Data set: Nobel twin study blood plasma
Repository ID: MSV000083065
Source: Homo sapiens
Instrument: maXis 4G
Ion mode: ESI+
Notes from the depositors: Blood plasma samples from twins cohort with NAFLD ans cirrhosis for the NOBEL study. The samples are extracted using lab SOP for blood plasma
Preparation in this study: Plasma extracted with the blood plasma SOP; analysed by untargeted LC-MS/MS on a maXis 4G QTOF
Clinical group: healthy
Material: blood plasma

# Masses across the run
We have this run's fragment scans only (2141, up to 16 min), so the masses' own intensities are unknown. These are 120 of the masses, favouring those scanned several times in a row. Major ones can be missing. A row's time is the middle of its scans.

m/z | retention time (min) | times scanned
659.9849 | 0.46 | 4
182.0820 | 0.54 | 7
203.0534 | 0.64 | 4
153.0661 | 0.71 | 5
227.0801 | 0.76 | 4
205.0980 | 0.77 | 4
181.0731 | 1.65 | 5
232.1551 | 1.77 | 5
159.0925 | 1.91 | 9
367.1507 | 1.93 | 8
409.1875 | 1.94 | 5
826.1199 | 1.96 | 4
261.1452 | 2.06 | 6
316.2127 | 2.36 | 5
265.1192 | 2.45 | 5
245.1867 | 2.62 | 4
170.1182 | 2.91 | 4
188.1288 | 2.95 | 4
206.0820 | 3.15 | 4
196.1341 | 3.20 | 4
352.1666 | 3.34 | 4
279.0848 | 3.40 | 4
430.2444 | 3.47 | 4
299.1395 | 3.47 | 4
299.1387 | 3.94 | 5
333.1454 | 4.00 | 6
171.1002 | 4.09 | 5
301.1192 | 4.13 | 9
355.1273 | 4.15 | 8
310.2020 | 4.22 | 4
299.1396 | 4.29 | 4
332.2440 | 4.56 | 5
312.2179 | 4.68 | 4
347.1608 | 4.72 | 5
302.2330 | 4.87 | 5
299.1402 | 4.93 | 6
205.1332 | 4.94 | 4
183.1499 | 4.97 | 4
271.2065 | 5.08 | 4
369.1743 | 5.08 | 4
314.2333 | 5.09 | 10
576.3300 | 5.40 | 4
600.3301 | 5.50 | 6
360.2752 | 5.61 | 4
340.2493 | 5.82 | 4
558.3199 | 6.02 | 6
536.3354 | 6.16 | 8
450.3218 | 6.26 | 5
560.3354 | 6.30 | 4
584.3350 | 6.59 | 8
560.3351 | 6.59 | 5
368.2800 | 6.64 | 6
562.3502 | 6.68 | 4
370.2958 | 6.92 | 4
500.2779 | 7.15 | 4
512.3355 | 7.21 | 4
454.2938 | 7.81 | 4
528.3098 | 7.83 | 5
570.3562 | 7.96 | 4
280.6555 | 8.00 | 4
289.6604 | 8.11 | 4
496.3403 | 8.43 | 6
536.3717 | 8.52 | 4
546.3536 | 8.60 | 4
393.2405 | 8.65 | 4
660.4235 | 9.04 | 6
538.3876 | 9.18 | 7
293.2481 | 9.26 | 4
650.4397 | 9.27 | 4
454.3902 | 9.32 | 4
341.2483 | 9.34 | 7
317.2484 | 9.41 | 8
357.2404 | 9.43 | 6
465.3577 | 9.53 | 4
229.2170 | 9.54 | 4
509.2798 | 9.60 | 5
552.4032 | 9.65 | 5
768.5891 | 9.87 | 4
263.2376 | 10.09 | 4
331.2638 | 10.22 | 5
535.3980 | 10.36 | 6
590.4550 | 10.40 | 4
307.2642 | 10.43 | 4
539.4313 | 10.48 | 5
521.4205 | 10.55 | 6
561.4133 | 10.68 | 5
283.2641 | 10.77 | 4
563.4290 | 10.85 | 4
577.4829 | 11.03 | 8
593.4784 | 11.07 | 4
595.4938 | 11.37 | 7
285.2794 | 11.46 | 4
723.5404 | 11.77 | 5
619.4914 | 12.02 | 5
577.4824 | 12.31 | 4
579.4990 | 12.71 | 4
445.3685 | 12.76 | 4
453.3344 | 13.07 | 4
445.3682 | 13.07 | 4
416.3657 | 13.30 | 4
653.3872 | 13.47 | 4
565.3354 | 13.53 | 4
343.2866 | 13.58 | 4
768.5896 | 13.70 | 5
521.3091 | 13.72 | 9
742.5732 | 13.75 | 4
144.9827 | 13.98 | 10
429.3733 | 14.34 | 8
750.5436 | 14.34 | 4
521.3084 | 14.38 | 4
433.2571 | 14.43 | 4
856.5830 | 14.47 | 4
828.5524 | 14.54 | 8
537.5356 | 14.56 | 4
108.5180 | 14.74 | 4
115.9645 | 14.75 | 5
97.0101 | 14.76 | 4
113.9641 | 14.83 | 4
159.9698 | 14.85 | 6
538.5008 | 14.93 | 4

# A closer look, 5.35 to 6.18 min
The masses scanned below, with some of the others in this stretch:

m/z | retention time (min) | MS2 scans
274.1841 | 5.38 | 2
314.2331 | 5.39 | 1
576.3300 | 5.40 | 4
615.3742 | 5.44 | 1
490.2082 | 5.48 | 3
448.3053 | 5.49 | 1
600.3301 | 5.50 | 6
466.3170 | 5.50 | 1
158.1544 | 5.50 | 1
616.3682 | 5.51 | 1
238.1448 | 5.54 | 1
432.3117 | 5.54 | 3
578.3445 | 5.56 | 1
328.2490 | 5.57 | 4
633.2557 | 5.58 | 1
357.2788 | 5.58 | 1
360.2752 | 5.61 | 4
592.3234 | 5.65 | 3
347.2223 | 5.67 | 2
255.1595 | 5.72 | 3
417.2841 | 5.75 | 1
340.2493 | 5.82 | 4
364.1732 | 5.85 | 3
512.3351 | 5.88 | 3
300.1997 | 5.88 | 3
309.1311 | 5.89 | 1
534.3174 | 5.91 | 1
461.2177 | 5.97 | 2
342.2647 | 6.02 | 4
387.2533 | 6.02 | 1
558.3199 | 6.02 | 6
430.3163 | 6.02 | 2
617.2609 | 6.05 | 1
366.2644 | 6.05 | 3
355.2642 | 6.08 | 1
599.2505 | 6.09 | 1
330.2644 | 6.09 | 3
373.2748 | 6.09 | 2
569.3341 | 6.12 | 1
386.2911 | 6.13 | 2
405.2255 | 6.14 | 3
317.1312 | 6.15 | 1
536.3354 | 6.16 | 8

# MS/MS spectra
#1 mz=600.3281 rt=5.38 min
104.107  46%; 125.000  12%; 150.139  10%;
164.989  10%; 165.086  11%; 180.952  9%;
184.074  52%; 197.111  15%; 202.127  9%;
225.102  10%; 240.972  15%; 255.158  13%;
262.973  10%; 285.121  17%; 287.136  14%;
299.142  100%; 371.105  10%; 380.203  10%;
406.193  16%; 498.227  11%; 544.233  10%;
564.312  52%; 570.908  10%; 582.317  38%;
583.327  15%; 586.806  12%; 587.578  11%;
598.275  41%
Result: Tentatively the lipid PC 22:5;O (C30H50NO9P, [M+H]+). This scan alone may not settle the call.
Fragment ions:
564.312 C30H47NO7P+ (2 H2O lost)
498.227 C24H37NO8P+
406.193 C22H31O5P+•
299.142 C15H24O4P+
285.121 C13H19NO6+•
184.074 C5H15NO4P+
125.000 C2H6O4P+
104.107 C5H14NO+

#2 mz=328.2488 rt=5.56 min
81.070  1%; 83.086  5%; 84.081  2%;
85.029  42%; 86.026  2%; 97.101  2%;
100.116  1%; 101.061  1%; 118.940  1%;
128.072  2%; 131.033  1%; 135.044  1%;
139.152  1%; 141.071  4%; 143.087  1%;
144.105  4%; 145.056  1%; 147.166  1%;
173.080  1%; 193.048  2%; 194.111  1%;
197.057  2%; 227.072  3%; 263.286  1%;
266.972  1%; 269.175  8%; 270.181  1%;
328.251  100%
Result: The ion is C18H34NO4+.
Fragment ions:
328.251 C18H34NO4+ precursor
269.175 C15H25O4+ (C3H9N lost)
141.071 C11H9+
128.072 C6H10NO2+
97.101 C7H13+
85.029 C4H5O2+
83.086 C6H11+

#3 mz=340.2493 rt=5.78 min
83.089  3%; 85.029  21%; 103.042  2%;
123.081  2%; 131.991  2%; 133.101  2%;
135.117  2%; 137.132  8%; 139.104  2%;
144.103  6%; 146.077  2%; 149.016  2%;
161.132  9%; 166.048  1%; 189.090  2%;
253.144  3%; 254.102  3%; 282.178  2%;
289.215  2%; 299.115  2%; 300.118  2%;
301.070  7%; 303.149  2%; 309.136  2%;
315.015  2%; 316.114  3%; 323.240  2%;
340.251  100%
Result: [M+H]+ of CAR 12:2, C19H33NO4 (rule-based lipid annotation). Double-bond position and branching are not determined.
Fragment ions:
340.251 C19H34NO4+ precursor
253.144 C14H21O4+ (C5H13N lost)
144.103 C7H14NO2+
135.117 C10H15+
133.101 C10H13+
123.081 C8H11O+
85.029 C4H5O2+

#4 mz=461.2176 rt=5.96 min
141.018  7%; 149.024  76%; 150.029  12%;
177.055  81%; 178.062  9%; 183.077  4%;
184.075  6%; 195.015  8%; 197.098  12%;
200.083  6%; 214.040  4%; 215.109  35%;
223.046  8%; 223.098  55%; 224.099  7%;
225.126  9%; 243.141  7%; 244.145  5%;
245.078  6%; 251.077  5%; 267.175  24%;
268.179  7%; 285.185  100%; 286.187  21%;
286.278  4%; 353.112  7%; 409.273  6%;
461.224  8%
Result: Best ion formula, uncertain: C25H33O8+.
Fragment ions:
461.224 C25H33O8+ precursor
285.185 C19H25O2+
267.175 C19H23O+
251.077 C9H15O8+
223.098 C12H15O4+
223.046 C7H11O8+
195.015 C5H7O8+
177.055 C10H9O3+
149.024 C8H5O3+
141.018 C6H5O4+

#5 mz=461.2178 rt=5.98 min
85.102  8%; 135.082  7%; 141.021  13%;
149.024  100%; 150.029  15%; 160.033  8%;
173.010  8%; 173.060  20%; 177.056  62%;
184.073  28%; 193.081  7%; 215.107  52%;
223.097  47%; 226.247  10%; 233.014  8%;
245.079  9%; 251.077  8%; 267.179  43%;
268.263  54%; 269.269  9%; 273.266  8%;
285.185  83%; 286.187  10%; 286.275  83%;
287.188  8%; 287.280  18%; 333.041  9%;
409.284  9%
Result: The ion is C25H33O8+.
Fragment ions:
285.185 C19H25O2+
251.077 C9H15O8+
223.097 C12H15O4+
215.107 C14H15O2+
177.056 C10H9O3+
173.060 C11H9O2+
173.010 C6H5O6+
149.024 C8H5O3+
85.102 C6H13+

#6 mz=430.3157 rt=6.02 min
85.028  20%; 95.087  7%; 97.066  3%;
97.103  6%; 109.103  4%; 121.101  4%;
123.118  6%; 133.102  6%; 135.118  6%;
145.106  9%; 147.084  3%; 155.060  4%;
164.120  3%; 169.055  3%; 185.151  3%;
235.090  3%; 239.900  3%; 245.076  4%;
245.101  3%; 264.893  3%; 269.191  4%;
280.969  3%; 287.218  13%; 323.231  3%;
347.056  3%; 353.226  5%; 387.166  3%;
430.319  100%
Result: Best ion formula, uncertain: C23H44NO6+. This scan alone may not settle the call.

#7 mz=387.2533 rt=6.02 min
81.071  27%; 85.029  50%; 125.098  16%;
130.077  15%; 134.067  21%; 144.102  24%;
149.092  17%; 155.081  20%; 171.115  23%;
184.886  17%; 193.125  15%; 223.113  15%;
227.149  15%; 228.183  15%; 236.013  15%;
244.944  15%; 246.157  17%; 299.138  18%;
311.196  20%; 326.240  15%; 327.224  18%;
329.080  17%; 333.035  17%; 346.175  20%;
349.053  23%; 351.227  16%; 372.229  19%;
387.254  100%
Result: Best ion formula, uncertain: C24H35O4+.

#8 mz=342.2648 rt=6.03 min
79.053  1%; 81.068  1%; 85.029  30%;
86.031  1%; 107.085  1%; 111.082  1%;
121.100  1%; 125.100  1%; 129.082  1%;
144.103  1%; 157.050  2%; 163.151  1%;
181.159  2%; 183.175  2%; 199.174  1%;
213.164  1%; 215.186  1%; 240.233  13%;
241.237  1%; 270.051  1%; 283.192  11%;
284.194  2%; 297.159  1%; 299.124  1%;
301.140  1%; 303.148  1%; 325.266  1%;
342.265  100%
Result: acylcarnitine; CAR 12:1; C19H35NO4; [M+H]+.
Fragment ions:
342.265 C19H36NO4+ precursor
283.192 C16H27O4+ (C3H9N lost)
240.233 C15H30NO+
183.175 C12H23O+
181.159 C12H21O+
157.050 C7H9O4+
85.029 C4H5O2+

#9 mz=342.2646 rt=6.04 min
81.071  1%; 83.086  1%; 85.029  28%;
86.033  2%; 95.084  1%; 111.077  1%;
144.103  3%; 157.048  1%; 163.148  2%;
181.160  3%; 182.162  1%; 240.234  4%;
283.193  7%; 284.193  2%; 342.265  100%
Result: Level 3: CAR 12:1 | C19H35NO4 | [M+H]+.
Fragment ions:
342.265 C19H36NO4+ precursor
283.193 C16H27O4+ (C3H9N lost)
240.234 C15H30NO+
181.160 C12H21O+
163.148 C12H19+
144.103 C7H14NO2+
85.029 C4H5O2+

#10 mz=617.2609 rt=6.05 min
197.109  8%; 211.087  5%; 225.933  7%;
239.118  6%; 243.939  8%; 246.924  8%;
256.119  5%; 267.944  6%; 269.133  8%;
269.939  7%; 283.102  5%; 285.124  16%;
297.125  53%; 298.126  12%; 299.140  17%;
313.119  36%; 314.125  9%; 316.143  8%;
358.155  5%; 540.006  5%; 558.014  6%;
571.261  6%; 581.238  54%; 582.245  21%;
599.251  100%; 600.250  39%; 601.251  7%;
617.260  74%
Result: Best ion formula, uncertain: C33H37N4O8+. This scan alone may not settle the call.
Fragment ions:
617.260 C33H37N4O8+ precursor
599.251 C33H35N4O7+ (H2O lost)
358.155 C22H20N3O2+
313.119 C17H17N2O4+
299.140 C17H19N2O3+
297.125 C17H17N2O3+
285.124 C16H17N2O3+
269.133 C21H17+
256.119 C12H18NO5+
239.118 C15H15N2O+
211.087 C13H11N2O+

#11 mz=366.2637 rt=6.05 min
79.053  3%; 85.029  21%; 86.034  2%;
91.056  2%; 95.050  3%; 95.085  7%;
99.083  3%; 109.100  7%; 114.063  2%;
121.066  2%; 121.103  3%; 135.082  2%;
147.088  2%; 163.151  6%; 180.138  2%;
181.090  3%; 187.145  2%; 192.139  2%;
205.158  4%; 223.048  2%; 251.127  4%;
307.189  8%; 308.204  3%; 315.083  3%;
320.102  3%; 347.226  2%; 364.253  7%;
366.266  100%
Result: Best ion formula, uncertain: C21H36NO4+.

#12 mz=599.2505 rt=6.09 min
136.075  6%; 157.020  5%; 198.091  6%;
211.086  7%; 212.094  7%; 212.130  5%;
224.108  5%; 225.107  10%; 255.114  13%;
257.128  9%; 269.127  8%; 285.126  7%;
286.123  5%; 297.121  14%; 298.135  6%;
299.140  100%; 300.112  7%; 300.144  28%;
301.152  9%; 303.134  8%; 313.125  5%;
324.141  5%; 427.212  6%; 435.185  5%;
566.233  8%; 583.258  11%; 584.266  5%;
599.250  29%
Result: Best ion formula, uncertain: C33H35N4O7+. Likely class: Tetrapyrroles and derivatives.
Fragment ions:
599.250 C33H35N4O7+ precursor
324.141 C23H18NO+
301.152 C12H21N4O5+
299.140 C17H19N2O3+
298.135 C20H16N3+
297.121 C12H17N4O5+
286.123 C20H16NO+
255.114 C15H15N2O2+
224.108 C15H14NO+
212.130 C11H18NO3+
198.091 C13H12NO+
136.075 C8H10NO+

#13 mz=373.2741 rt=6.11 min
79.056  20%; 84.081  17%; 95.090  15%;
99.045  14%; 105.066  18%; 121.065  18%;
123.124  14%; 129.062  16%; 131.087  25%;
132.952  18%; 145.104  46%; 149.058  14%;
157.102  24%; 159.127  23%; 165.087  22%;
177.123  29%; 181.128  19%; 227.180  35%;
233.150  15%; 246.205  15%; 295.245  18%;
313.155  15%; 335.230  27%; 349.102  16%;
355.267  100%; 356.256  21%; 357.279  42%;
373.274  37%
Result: By mass alone: 157.102 C12H13+, 105.066 C3H9N2O2+, 99.045 C5H7O2+, 84.081 C5H10N+. Commonly read as 84.081 (lysine or pipecolate immonium), though other structures fit.

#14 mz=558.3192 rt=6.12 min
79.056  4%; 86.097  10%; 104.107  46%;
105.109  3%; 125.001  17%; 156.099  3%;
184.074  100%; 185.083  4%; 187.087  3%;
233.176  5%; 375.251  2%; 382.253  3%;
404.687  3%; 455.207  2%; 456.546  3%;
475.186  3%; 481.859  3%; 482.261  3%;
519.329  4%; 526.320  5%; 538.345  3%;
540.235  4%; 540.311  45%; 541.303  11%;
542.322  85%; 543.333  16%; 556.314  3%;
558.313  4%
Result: Ion C28H49NO8P+, likely [M+H]+ of C28H48NO8P; structure open. This scan alone may not settle the call.
Fragment ions:
540.311 C28H47NO7P+ (H2O lost)
233.176 C12H25O4+
184.074 C5H15NO4P+
125.001 C2H6O4P+
104.107 C5H14NO+
86.097 C5H12N+

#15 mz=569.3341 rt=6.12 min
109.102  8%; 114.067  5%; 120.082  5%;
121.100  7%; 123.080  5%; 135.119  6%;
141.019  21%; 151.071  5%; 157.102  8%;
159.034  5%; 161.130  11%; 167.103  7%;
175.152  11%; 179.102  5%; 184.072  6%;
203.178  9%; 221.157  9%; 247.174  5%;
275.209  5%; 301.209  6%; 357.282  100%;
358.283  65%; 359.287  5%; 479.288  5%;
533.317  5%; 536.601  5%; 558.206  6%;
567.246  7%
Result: The ion is C30H49O10+.

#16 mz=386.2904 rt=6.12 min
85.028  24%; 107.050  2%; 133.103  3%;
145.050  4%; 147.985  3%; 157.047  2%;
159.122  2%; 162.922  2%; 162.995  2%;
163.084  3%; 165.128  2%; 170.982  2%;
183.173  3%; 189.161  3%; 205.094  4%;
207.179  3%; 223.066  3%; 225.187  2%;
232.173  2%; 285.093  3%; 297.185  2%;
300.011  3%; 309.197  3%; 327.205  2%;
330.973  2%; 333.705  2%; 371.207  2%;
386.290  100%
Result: Best ion formula, uncertain: C21H40NO5+.

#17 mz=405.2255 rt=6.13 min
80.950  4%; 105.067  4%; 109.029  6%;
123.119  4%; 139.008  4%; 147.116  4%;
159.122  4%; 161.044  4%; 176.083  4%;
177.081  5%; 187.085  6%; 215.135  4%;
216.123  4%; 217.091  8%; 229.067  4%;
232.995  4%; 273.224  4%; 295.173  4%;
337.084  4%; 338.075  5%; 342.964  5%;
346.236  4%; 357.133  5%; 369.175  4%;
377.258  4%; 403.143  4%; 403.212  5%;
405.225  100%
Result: Best ion formula, uncertain: C21H34NaO6+. This scan alone may not settle the call.

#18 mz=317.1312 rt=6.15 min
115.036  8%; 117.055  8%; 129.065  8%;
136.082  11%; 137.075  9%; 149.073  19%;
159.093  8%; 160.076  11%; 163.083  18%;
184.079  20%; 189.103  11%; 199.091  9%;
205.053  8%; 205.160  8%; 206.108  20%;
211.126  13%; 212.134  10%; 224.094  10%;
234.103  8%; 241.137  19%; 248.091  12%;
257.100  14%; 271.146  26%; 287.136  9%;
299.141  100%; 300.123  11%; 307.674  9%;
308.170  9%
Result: By mass alone: 117.055 C5H9O3+.

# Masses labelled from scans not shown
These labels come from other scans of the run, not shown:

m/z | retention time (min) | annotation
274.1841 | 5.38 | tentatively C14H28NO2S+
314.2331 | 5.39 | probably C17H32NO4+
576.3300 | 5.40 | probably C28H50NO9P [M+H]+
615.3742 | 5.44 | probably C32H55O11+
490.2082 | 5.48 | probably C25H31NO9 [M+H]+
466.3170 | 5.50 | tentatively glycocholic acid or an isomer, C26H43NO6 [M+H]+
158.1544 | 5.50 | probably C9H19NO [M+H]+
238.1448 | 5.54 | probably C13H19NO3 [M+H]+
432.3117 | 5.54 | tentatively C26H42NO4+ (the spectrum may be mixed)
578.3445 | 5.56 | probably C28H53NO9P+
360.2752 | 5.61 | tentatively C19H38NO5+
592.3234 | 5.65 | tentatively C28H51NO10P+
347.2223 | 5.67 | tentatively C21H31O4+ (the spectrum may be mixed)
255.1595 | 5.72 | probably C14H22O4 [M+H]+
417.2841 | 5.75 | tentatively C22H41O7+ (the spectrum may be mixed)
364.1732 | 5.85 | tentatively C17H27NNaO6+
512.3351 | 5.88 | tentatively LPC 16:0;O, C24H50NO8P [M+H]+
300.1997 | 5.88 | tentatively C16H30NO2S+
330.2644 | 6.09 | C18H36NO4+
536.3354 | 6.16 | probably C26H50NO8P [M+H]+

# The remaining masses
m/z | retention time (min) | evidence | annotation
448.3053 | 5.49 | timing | probably [M+H-H2O]+ of the molecule that gives 466.3170 (tentatively glycocholic acid or an isomer)
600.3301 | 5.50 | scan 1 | tentatively PC 22:5;O, C30H50NO9P [M+H]+
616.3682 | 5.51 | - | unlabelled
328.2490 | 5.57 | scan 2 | C18H34NO4+
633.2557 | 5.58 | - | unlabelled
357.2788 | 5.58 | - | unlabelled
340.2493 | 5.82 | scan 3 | CAR 12:2, C19H33NO4 [M+H]+
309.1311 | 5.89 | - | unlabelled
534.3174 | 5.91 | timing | probably [M+Na]+ of the molecule that gives 512.3351 (tentatively LPC 16:0;O)
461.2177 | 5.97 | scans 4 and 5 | tentatively C25H33O8+
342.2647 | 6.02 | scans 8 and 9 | CAR 12:1, C19H35NO4 [M+H]+
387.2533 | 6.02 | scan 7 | tentatively C24H35O4+
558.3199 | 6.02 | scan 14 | probably C28H48NO8P [M+H]+
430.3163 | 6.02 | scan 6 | tentatively C23H44NO6+
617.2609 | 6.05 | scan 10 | tentatively C33H37N4O8+
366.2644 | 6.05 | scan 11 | tentatively C21H36NO4+
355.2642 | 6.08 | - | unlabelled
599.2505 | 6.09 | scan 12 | tentatively C33H35N4O7+
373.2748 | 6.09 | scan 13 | unlabelled
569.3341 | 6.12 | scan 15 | probably C30H49O10+
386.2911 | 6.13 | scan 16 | tentatively C21H40NO5+
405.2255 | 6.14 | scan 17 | tentatively C21H34NaO6+
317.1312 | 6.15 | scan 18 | unlabelled

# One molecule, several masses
- At 5.50 min, 2 masses probably come from one molecule, tentatively glycocholic acid or an isomer (C26H43NO6): 466.3170 [M+H]+ and 448.3053 [M+H-H2O]+.
- At 5.88 min, 2 masses probably come from one molecule, tentatively LPC 16:0;O (C24H50NO8P): 512.3351 [M+H]+ and 534.3174 [M+Na]+.